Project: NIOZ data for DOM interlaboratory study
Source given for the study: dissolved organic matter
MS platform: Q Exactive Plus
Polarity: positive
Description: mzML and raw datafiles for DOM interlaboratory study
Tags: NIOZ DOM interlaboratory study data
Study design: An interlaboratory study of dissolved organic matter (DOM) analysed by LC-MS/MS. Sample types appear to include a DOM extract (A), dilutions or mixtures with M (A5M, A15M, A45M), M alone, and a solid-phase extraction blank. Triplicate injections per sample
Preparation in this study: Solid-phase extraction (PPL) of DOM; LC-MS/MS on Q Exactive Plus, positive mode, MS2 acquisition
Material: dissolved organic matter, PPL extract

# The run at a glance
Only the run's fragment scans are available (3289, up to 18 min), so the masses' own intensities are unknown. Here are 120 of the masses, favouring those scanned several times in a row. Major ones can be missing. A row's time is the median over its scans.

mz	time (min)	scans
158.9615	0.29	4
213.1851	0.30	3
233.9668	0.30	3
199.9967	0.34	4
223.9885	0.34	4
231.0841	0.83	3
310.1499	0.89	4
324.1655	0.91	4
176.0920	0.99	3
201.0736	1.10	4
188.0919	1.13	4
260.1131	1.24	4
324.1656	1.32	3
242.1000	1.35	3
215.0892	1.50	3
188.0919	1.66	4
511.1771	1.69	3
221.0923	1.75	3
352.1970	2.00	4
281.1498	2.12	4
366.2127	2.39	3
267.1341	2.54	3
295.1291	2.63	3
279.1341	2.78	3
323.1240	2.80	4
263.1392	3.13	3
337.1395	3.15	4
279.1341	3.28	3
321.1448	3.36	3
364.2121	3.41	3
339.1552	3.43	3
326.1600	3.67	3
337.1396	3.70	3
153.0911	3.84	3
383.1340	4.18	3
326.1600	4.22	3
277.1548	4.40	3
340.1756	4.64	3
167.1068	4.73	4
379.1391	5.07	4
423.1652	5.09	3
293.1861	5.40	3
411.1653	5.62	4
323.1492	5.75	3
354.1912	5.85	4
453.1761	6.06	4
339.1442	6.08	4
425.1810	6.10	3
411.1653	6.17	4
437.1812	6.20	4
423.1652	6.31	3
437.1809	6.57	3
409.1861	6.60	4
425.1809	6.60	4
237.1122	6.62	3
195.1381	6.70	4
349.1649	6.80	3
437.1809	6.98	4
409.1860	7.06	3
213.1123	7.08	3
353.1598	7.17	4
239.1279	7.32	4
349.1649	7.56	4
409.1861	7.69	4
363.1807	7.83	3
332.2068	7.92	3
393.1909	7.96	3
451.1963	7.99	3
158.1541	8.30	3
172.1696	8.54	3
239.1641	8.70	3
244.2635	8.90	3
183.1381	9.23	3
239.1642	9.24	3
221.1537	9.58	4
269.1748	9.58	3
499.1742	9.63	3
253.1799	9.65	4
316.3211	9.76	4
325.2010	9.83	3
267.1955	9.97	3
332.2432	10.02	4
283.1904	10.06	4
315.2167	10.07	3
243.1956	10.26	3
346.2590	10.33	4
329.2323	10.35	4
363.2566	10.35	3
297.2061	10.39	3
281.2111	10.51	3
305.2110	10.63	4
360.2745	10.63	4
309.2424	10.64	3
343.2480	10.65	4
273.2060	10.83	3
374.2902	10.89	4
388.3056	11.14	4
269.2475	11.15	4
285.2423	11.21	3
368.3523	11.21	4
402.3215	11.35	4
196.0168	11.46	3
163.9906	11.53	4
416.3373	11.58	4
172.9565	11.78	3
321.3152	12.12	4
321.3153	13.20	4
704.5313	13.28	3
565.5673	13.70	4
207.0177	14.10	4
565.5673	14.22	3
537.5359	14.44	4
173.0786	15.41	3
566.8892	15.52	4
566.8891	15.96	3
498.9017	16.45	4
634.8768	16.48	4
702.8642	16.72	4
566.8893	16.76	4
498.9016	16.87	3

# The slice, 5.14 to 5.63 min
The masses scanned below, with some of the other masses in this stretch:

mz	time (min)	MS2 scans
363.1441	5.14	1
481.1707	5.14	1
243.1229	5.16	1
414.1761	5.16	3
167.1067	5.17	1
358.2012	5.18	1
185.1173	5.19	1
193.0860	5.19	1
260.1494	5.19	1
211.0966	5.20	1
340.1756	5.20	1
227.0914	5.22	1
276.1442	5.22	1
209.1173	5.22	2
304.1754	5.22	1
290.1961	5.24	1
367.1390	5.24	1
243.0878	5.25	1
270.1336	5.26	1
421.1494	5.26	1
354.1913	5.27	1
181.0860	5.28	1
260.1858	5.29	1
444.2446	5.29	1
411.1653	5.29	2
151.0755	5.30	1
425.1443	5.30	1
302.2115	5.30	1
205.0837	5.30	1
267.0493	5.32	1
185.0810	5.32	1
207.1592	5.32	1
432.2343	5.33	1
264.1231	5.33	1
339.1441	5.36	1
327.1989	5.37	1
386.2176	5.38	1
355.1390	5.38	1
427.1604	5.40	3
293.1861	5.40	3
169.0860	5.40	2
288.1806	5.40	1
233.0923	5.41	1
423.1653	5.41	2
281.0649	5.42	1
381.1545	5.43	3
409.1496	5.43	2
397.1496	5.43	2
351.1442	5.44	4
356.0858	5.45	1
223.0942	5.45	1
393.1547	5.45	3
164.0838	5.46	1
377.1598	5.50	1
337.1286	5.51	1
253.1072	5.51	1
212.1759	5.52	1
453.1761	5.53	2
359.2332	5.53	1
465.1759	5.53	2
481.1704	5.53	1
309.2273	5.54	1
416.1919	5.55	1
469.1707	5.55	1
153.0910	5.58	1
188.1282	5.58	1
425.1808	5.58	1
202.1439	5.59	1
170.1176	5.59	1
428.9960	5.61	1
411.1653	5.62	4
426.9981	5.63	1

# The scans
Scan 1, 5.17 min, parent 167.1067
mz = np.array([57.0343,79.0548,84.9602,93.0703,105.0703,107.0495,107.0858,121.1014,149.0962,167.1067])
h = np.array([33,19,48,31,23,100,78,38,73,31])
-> Ion formula C10H15O2+; adduct and structure open.
Annotated peaks:
  167.1067: precursor
  149.0962: C10H13O+ (loss of H2O)
  121.1014: C9H13+ (loss of CH2O2)
  107.0858: C8H11+ (loss of C2H4O2)
  107.0495: C7H7O+ (loss of C3H8O)
  105.0703: C8H9+ (loss of C2H6O2)
  93.0703: C7H9+ (loss of C3H6O2)
  79.0548: C6H7+ (loss of C4H8O2)
  57.0343: C3H5O+ (loss of C7H10O)

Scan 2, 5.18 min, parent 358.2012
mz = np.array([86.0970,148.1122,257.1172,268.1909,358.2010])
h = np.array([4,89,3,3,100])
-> Ion formula C21H28NO4+; adduct and structure open. A better scan would help confirm this.
Annotated peaks:
  358.2010: precursor
  148.1122: C10H14N+
  86.0970: C5H12N+

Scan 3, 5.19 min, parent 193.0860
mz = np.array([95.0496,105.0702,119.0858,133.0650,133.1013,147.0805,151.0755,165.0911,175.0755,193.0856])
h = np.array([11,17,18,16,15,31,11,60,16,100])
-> Ion formula C11H13O3+; adduct and structure open.
Annotated peaks:
  193.0856: precursor
  175.0755: C11H11O2+ (loss of H2O)
  165.0911: C10H13O2+ (loss of CO)
  151.0755: C9H11O2+ (loss of C2H2O)
  147.0805: C10H11O+ (loss of CH2O2)
  133.0650: C9H9O+ (loss of C2H4O2)
  119.0858: C9H11+ (loss of C2H2O3)
  105.0702: C8H9+ (loss of C3H4O3)
  95.0496: C6H7O+ (loss of C5H6O2)

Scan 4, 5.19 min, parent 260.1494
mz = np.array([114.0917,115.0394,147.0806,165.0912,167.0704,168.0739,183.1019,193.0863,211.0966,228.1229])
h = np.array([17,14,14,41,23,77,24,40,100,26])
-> Ion formula C12H22NO5+; adduct and structure open.
Annotated peaks:
  228.1229: C11H18NO4+ (loss of CH4O)
  211.0966: C11H15O4+
  193.0863: C11H13O3+
  183.1019: C10H15O3+ (loss of C2H7NO2)
  167.0704: C9H11O3+
  165.0912: C10H13O2+
  147.0806: C10H11O+
  115.0394: C5H7O3+ (loss of C7H15NO2)
  114.0917: C6H12NO+ (loss of C6H10O4)

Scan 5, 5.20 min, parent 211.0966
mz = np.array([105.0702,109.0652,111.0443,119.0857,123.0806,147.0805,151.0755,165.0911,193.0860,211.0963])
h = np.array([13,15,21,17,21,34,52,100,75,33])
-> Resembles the [M+H]+ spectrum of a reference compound (CC(C(=O)O)=C1CCC2(C)CCC(=O)C(C)C2C1=O, m/z 265.1434); the precursor differs by -C4H6. (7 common, 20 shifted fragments) So [M+H]+ of C11H14O4. Treat the relationship as a lead only.
Annotated peaks:
  211.0963: precursor
  193.0860: C11H13O3+ (loss of H2O)
  165.0911: C10H13O2+ (loss of CH2O2)
  151.0755: C9H11O2+ (loss of C2H4O2)
  147.0805: C10H11O+ (loss of CH2O2 + H2O)
  123.0806: C8H11O+ (loss of C3H4O3)
  119.0857: C9H11+ (loss of C2H4O4)
  109.0652: C7H9O+ (loss of C4H6O3)
  105.0702: C8H9+ (loss of C3H6O4)

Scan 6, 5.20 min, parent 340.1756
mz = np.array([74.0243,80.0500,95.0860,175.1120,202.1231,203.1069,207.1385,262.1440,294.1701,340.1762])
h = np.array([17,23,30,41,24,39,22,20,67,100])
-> Likely formula C17H25NO6 ([M+H]+, ion C17H26NO6+). Class: Carboxylic acids and derivatives.
Annotated peaks:
  340.1762: precursor
  294.1701: C16H24NO4+ (loss of CH2O2)
  262.1440: C15H20NO3+ (loss of C2H6O3)
  207.1385: C13H19O2+ (loss of C4H7NO4)
  203.1069: C13H15O2+ (loss of C4H11NO4)
  202.1231: C13H16NO+ (loss of C4H10O5)
  175.1120: C12H15O+ (loss of C5H11NO5)
  95.0860: C7H11+
  80.0500: C5H6N+
  74.0243: C2H4NO2+

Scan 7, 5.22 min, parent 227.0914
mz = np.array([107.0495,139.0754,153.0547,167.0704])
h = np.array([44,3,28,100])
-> Ion formula C11H15O5+; adduct and structure open.
Annotated peaks:
  167.0704: C9H11O3+ (loss of C2H4O2)
  153.0547: C8H9O3+ (loss of C3H6O2)
  107.0495: C7H7O+ (loss of C4H8O4)

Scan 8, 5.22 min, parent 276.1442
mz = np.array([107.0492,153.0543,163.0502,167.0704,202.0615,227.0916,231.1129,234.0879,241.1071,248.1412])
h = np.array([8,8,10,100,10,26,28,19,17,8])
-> Likely formula C12H18O6 ([M+NH4]+, ion C12H22NO6+).
Annotated peaks:
  241.1071: C12H17O5+ (loss of H2O + NH3)
  227.0916: C11H15O5+
  167.0704: C9H11O3+
  107.0492: C7H7O+

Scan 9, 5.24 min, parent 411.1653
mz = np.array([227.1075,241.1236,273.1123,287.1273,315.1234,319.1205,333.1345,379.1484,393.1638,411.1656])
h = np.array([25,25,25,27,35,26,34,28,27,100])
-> Likely formula C20H26O9 ([M+H]+, ion C20H27O9+).
Annotated peaks:
  411.1656: precursor
  333.1345: C18H21O6+ (loss of C2H6O3)
  315.1234: C18H19O5+
  273.1123: C16H17O4+ (loss of C4H10O5)
  241.1236: C16H17O2+ (loss of C4H10O7)
  227.1075: C15H15O2+ (loss of C5H12O7)

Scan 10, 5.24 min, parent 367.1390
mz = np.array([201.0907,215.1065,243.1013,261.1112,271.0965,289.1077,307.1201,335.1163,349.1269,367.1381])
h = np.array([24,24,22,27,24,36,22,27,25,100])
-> Likely formula C18H22O8 ([M+H]+, ion C18H23O8+).
Annotated peaks:
  367.1381: precursor
  289.1077: C16H17O5+ (loss of C2H6O3)
  271.0965: C16H15O4+
  215.1065: C14H15O2+ (loss of C4H8O6)
  201.0907: C13H13O2+ (loss of C5H10O6)

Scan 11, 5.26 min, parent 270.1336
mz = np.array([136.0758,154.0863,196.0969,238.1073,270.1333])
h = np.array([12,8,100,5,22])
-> Ion formula C13H20NO5+; adduct and structure open.
Annotated peaks:
  270.1333: precursor
  238.1073: C12H16NO4+ (loss of CH4O)
  196.0969: C10H14NO3+ (loss of C3H6O2)
  154.0863: C8H12NO2+ (loss of C5H8O3)
  136.0758: C8H10NO+ (loss of C5H10O4)

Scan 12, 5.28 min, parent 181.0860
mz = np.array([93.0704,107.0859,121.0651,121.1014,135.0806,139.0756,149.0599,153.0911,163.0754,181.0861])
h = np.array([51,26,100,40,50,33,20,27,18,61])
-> Ion formula C10H13O3+; adduct and structure open.
Annotated peaks:
  181.0861: precursor
  163.0754: C10H11O2+ (loss of H2O)
  153.0911: C9H13O2+ (loss of CO)
  149.0599: C9H9O2+ (loss of CH4O)
  139.0756: C8H11O2+ (loss of C2H2O)
  135.0806: C9H11O+ (loss of CH2O2)
  121.0651: C8H9O+ (loss of C2H4O2)
  107.0859: C8H11+ (loss of C2H2O3)
  93.0704: C7H9+ (loss of C3H4O3)

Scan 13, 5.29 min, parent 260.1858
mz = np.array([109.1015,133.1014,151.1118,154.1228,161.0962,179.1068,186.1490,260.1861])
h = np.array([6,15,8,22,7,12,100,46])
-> Ion formula C13H26NO4+; adduct and structure open.
Annotated peaks:
  260.1861: precursor
  186.1490: C10H20NO2+ (loss of C3H6O2)
  179.1068: C11H15O2+
  161.0962: C11H13O+
  154.1228: C9H16NO+ (loss of C4H10O3)
  151.1118: C10H15O+
  133.1014: C10H13+
  109.1015: C8H13+ (loss of C5H13NO4)

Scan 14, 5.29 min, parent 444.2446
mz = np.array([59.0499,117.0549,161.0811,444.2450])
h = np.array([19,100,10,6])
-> Likely formula C18H34O11 ([M+NH4]+, ion C18H38NO11+). Class: Carboxylic acids and derivatives.
Candidates for C18H34O11 [M+NH4]+, with the chance of each:
  COC(=O)COCCOCCOCCOCCOCCOCCOCC(=O)OC, p=46%
  O=C(O)CCOCCOCCOCCOCCOCCOCCOCCC(=O)O, p=5%
  other, p=49%
Annotated peaks:
  444.2450: precursor
  161.0811: C7H13O4+
  117.0549: C5H9O3+
  59.0499: C3H7O+

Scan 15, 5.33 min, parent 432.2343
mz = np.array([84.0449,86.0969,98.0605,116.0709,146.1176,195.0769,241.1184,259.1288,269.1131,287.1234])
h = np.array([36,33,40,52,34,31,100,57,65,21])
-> Likely formula C19H33N3O8 ([M+H]+, ion C19H34N3O8+). Class: Polypeptides.
Annotated peaks:
  269.1131: C12H17N2O5+ (loss of C7H17NO3)
  259.1288: C11H19N2O5+ (loss of C8H15NO3)
  241.1184: C11H17N2O4+ (loss of C8H17NO4)
  195.0769: C9H11N2O3+
  146.1176: C7H16NO2+
  116.0709: C5H10NO2+
  98.0605: C5H8NO+
  86.0969: C5H12N+
  84.0449: C4H6NO+

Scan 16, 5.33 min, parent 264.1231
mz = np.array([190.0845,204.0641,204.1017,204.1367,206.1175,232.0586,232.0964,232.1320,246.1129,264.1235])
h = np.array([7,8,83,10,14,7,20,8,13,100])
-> Ion formula C14H18NO4+; adduct and structure open.
Annotated peaks:
  264.1235: precursor
  246.1129: C14H16NO3+ (loss of H2O)
  206.1175: C12H16NO2+ (loss of C2H2O2)
  204.1017: C12H14NO2+ (loss of C2H4O2)

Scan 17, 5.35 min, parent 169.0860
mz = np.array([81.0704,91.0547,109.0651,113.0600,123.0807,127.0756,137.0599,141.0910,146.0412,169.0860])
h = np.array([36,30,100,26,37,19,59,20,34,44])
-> Ion formula C9H13O3+; adduct and structure open.
Annotated peaks:
  169.0860: precursor
  141.0910: C8H13O2+ (loss of CO)
  137.0599: C8H9O2+ (loss of CH4O)
  127.0756: C7H11O2+ (loss of C2H2O)
  123.0807: C8H11O+ (loss of CH2O2)
  113.0600: C6H9O2+ (loss of C3H4O)
  109.0651: C7H9O+ (loss of C2H4O2)
  91.0547: C7H7+ (loss of C2H6O3)
  81.0704: C6H9+ (loss of C3H4O3)

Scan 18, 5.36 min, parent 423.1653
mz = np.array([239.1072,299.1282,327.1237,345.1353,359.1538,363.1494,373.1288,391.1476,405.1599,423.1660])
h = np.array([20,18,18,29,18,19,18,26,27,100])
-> Likely formula C21H26O9 ([M+H]+, ion C21H27O9+).
Annotated peaks:
  423.1660: precursor
  373.1288: C20H21O7+
  345.1353: C19H21O6+ (loss of C2H6O3)
  327.1237: C19H19O5+
  299.1282: C18H19O4+ (loss of C3H8O5)
  239.1072: C16H15O2+ (loss of C5H12O7)

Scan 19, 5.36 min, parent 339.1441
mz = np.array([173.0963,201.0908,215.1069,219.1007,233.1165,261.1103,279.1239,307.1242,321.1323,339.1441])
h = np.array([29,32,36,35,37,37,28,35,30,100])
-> Likely formula C17H22O7 ([M+H]+, ion C17H23O7+).
Annotated peaks:
  339.1441: precursor
  279.1239: C15H19O5+ (loss of C2H4O2)
  215.1069: C14H15O2+ (loss of C3H8O5)
  201.0908: C13H13O2+ (loss of C4H10O5)
  173.0963: C12H13O+ (loss of C5H10O6)

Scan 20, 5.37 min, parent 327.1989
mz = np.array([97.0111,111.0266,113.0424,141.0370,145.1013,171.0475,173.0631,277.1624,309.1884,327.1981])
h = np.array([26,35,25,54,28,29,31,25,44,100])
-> Ion formula C18H31O3S+; adduct and structure open.
Annotated peaks:
  327.1981: precursor
  309.1884: C18H29O2S+ (loss of H2O)
  277.1624: C17H25OS+
  173.0631: C8H13O2S+ (loss of C10H18O)
  171.0475: C8H11O2S+ (loss of C10H20O)
  145.1013: C11H13+
  141.0370: C7H9OS+ (loss of C11H22O2)
  113.0424: C6H9S+
  111.0266: C6H7S+
  97.0111: C5H5S+

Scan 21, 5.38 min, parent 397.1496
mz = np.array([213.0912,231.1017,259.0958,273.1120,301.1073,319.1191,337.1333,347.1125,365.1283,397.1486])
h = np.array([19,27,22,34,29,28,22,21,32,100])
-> Likely formula C19H24O9 ([M+H]+, ion C19H25O9+).
Annotated peaks:
  397.1486: precursor
  319.1191: C17H19O6+ (loss of C2H6O3)
  301.1073: C17H17O5+
  231.1017: C14H15O3+ (loss of C5H10O6)
  213.0912: C14H13O2+ (loss of C5H12O7)

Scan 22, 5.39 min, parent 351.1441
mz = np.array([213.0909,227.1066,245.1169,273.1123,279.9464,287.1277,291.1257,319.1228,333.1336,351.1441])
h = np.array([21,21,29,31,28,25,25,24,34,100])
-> Likely formula C18H22O7 ([M+H]+, ion C18H23O7+).
Annotated peaks:
  351.1441: precursor
  333.1336: C18H21O6+ (loss of H2O)
  273.1123: C16H17O4+ (loss of C2H6O3)
  227.1066: C15H15O2+ (loss of C3H8O5)
  213.0909: C14H13O2+ (loss of C4H10O5)

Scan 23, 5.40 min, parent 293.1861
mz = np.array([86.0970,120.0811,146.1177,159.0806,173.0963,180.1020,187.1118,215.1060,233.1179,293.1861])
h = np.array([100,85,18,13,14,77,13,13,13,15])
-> Tentatively COC(=O)C(Cc1ccccc1)NC(=O)C(N)CC(C)C or a related isomer (C16H24N2O3, [M+H]+). Class: Carboxylic acids and derivatives.
Candidates for C16H24N2O3 [M+H]+, with the chance of each:
  COC(=O)C(Cc1ccccc1)NC(=O)C(N)CC(C)C, p=39%
  other, p=61%
Annotated peaks:
  293.1861: precursor
  233.1179: C14H17O3+ (loss of C2H8N2)
  187.1118: C13H15O+ (loss of C3H10N2O2)
  180.1020: C10H14NO2+ (loss of C6H11NO)
  173.0963: C12H13O+ (loss of C4H12N2O2)
  159.0806: C11H11O+ (loss of C5H14N2O2)
  146.1177: C7H16NO2+ (loss of C9H9NO)
  120.0811: C8H10N+ (loss of C8H15NO3)
  86.0970: C5H12N+

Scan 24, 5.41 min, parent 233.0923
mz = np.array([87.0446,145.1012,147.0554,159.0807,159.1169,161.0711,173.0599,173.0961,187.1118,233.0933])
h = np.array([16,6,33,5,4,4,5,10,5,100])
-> Likely formula C12H12N2O3 ([M+H]+, ion C12H13N2O3+).
Annotated peaks:
  233.0933: precursor
  173.0599: C11H9O2+ (loss of CH4N2O)
  161.0711: C9H9N2O+ (loss of C3H4O2)
  159.0807: C11H11O+ (loss of CH2N2O2)
  147.0554: C8H7N2O+ (loss of C4H6O2)
  145.1012: C11H13+ (loss of CN2O3)
  87.0446: C4H7O2+ (loss of C8H6N2O)

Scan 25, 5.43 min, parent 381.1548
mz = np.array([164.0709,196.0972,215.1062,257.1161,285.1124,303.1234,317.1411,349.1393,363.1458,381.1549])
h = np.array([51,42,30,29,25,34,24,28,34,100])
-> Ion formula C19H25O8+; adduct and structure open. A better scan would help confirm this.

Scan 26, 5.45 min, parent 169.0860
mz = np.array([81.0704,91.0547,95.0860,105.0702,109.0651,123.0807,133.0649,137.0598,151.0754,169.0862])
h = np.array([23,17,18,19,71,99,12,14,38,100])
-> Ion formula C9H13O3+; adduct and structure open.
Candidates for C9H12O3 [M+H]+, with the chance of each:
  3-methyl-2-(3-oxobutyl)-2H-furan-5-one, CC(=O)CCC1OC(=O)C=C1C, p=5%
  Epoxyoxophorone, CC1(C)CC(=O)C2OC2(C)C1=O, p=4%
  2-(3-oxobutyl)cyclopentane-1,3-dione, CC(=O)CCC1C(=O)CCC1=O, p=3%
  CC(=O)CCC1=C(C)COC1=O (in silico), p=3%
  other, p=85%
Annotated peaks:
  169.0862: precursor
  151.0754: C9H11O2+ (loss of H2O)
  137.0598: C8H9O2+ (loss of CH4O)
  133.0649: C9H9O+ (loss of 2 H2O)
  123.0807: C8H11O+ (loss of CH2O2)
  109.0651: C7H9O+ (loss of C2H4O2)
  105.0702: C8H9+ (loss of CH2O2 + H2O)
  95.0860: C7H11+ (loss of C2H2O3)
  91.0547: C7H7+ (loss of C2H6O3)
  81.0704: C6H9+ (loss of C3H4O3)

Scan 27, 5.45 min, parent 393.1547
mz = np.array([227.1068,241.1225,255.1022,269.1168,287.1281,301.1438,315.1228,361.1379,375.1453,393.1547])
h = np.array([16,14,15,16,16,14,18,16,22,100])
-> Likely formula C20H24O8 ([M+H]+, ion C20H25O8+).
Annotated peaks:
  393.1547: precursor
  375.1453: C20H23O7+ (loss of H2O)
  315.1228: C18H19O5+ (loss of C2H6O3)
  301.1438: C18H21O4+ (loss of C2H4O4)
  287.1281: C17H19O4+ (loss of C3H6O4)
  255.1022: C16H15O3+ (loss of C4H10O5)
  241.1225: C16H17O2+ (loss of C4H8O6)
  227.1068: C15H15O2+ (loss of C5H10O6)

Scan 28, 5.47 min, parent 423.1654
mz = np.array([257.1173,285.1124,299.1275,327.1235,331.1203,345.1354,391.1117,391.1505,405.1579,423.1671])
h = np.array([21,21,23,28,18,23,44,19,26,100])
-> Likely formula C21H26O9 ([M+H]+, ion C21H27O9+).
Annotated peaks:
  423.1671: precursor
  345.1354: C19H21O6+ (loss of C2H6O3)
  327.1235: C19H19O5+
  285.1124: C17H17O4+ (loss of C4H10O5)
  257.1173: C16H17O3+ (loss of C5H10O6)

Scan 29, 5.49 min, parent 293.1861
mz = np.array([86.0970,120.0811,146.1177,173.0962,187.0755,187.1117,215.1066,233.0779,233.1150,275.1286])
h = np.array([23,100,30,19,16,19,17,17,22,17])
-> Tentatively COC(=O)C(CC(C)C)NC(=O)C(N)Cc1ccccc1 or a related isomer (C16H24N2O3, [M+H]+). Class: Carboxylic acids and derivatives.
Candidates for C16H24N2O3 [M+H]+, with the chance of each:
  COC(=O)C(CC(C)C)NC(=O)C(N)Cc1ccccc1, p=36%
  other, p=64%
Annotated peaks:
  215.1066: C14H15O2+
  187.1117: C13H15O+ (loss of C3H10N2O2)
  173.0962: C12H13O+ (loss of C4H12N2O2)
  146.1177: C7H16NO2+ (loss of C9H9NO)
  120.0811: C8H10N+ (loss of C8H15NO3)
  86.0970: C5H12N+

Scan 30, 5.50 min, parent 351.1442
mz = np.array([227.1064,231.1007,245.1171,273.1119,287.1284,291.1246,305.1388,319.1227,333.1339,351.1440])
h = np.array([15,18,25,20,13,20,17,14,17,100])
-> Likely formula C18H22O7 ([M+H]+, ion C18H23O7+).
Annotated peaks:
  351.1440: precursor
  333.1339: C18H21O6+ (loss of H2O)
  305.1388: C17H21O5+ (loss of CH2O2)
  291.1246: C16H19O5+ (loss of C2H4O2)
  287.1284: C17H19O4+ (loss of CH2O2 + H2O)
  245.1171: C15H17O3+ (loss of C3H6O4)
  227.1064: C15H15O2+ (loss of C3H8O5)

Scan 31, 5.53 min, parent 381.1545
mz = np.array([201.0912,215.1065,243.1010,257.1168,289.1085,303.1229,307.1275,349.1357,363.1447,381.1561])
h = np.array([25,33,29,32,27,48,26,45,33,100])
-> Likely formula C19H24O8 ([M+H]+, ion C19H25O8+).
Annotated peaks:
  381.1561: precursor
  363.1447: C19H23O7+ (loss of H2O)
  303.1229: C17H19O5+ (loss of C2H6O3)
  289.1085: C16H17O5+ (loss of C3H8O3)
  215.1065: C14H15O2+ (loss of C5H10O6)
  201.0912: C13H13O2+ (loss of C6H12O6)

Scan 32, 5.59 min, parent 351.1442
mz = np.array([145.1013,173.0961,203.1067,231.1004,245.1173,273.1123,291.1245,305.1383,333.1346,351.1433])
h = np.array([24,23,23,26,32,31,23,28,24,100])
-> Likely formula C18H22O7 ([M+H]+, ion C18H23O7+).
Annotated peaks:
  351.1433: precursor
  333.1346: C18H21O6+ (loss of H2O)
  291.1245: C16H19O5+ (loss of C2H4O2)
  273.1123: C16H17O4+ (loss of C2H6O3)
  245.1173: C15H17O3+ (loss of C3H6O4)
  203.1067: C13H15O2+ (loss of C5H8O5)
  173.0961: C12H13O+ (loss of C6H10O6)
  145.1013: C11H13+

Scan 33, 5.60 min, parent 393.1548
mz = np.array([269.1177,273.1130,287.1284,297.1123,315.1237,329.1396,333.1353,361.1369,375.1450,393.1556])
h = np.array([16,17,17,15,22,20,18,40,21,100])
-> Best ion formula, uncertain: C20H25O8+.
Annotated peaks:
  393.1556: precursor
  375.1450: C20H23O7+ (loss of H2O)
  333.1353: C18H21O6+ (loss of C2H4O2)
  329.1396: C19H21O5+ (loss of CH2O2 + H2O)
  315.1237: C18H19O5+ (loss of C2H6O3)
  297.1123: C18H17O4+
  287.1284: C17H19O4+ (loss of C3H6O4)
  273.1130: C16H17O4+ (loss of C4H8O4)
  269.1177: C17H17O3+ (loss of C3H8O5)

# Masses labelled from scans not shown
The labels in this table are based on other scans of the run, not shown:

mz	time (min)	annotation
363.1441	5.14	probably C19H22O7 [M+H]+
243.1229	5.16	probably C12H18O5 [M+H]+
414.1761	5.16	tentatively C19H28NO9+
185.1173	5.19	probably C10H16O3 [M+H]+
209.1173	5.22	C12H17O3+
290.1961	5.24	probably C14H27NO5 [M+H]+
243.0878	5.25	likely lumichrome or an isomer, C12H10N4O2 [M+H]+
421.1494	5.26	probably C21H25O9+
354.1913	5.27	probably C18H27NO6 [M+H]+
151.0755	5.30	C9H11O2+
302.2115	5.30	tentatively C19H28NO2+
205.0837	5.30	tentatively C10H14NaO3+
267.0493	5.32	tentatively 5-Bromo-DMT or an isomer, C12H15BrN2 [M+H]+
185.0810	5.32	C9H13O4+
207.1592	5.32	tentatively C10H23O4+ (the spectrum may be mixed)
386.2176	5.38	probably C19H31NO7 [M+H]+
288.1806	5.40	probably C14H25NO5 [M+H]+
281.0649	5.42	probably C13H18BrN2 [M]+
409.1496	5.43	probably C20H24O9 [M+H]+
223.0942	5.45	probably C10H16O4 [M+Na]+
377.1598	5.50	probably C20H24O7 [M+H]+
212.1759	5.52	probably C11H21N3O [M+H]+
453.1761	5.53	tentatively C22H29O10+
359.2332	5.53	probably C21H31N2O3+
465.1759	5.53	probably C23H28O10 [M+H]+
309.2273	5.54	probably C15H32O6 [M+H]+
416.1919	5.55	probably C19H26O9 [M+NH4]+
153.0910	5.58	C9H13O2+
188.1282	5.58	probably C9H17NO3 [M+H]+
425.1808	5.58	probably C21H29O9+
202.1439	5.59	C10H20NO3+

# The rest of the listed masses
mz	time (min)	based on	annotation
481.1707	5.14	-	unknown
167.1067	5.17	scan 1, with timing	probably [M+H-H2O]+ of the molecule that gives 185.1173 (C10H16O3)
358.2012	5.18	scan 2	probably C21H28NO4+
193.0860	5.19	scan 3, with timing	probably [M+H-H2O]+ of the molecule that gives 211.0966 (C11H14O4)
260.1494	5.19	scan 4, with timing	probably [M+NH4]+ of the molecule that gives 243.1229 (C12H18O5)
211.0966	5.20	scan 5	probably C11H14O4 [M+H]+
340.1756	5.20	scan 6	probably C17H25NO6 [M+H]+
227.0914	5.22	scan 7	C11H15O5+
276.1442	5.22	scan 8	probably C12H18O6 [M+NH4]+
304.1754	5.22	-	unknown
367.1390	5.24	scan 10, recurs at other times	probably C18H22O8 [M+H]+ (perhaps background, or a peak's tail)
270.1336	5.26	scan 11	C13H20NO5+
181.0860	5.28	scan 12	C10H13O3+
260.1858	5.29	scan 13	C13H26NO4+
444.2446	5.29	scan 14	probably C18H34O11 [M+NH4]+
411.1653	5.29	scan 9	probably C20H26O9 [M+H]+
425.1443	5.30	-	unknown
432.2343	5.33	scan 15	probably C19H33N3O8 [M+H]+
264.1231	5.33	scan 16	C14H18NO4+
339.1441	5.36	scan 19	probably C17H22O7 [M+H]+
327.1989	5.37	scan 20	C18H31O3S+
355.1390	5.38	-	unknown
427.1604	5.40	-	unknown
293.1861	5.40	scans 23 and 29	tentatively COC(=O)C(Cc1ccccc1)NC(=O)C(N)CC(C)C or an isomer, C16H24N2O3 [M+H]+
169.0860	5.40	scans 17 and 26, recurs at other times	C9H13O3+ (perhaps background, or a peak's tail)
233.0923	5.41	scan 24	probably C12H12N2O3 [M+H]+
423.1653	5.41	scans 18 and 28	probably C21H26O9 [M+H]+
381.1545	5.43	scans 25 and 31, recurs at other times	probably C19H24O8 [M+H]+ (perhaps background, or a peak's tail)
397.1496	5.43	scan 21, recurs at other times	probably C19H24O9 [M+H]+ (perhaps background, or a peak's tail)
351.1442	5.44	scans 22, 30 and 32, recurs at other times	probably C18H22O7 [M+H]+ (perhaps background, or a peak's tail)
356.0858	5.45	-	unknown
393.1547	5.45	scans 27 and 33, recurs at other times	probably C20H24O8 [M+H]+ (perhaps background, or a peak's tail)
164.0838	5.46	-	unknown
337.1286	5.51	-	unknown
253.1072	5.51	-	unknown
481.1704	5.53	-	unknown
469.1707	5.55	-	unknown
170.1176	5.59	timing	probably [M+H-H2O]+ of the molecule that gives 188.1282 (C9H17NO3)
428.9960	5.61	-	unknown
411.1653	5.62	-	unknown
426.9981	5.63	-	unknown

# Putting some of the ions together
- At 5.16 min, 2 masses probably come from one molecule, C12H18O5: 243.1229 [M+H]+ and 260.1494 [M+NH4]+.
- At 5.19 min, 2 masses probably come from one molecule, C10H16O3: 185.1173 [M+H]+ and 167.1067 [M+H-H2O]+.
- At 5.20 min, 2 masses probably come from one molecule, C11H14O4: 211.0966 [M+H]+ and 193.0860 [M+H-H2O]+.
- At 5.58 min, 2 masses probably come from one molecule, C9H17NO3: 188.1282 [M+H]+ and 170.1176 [M+H-H2O]+.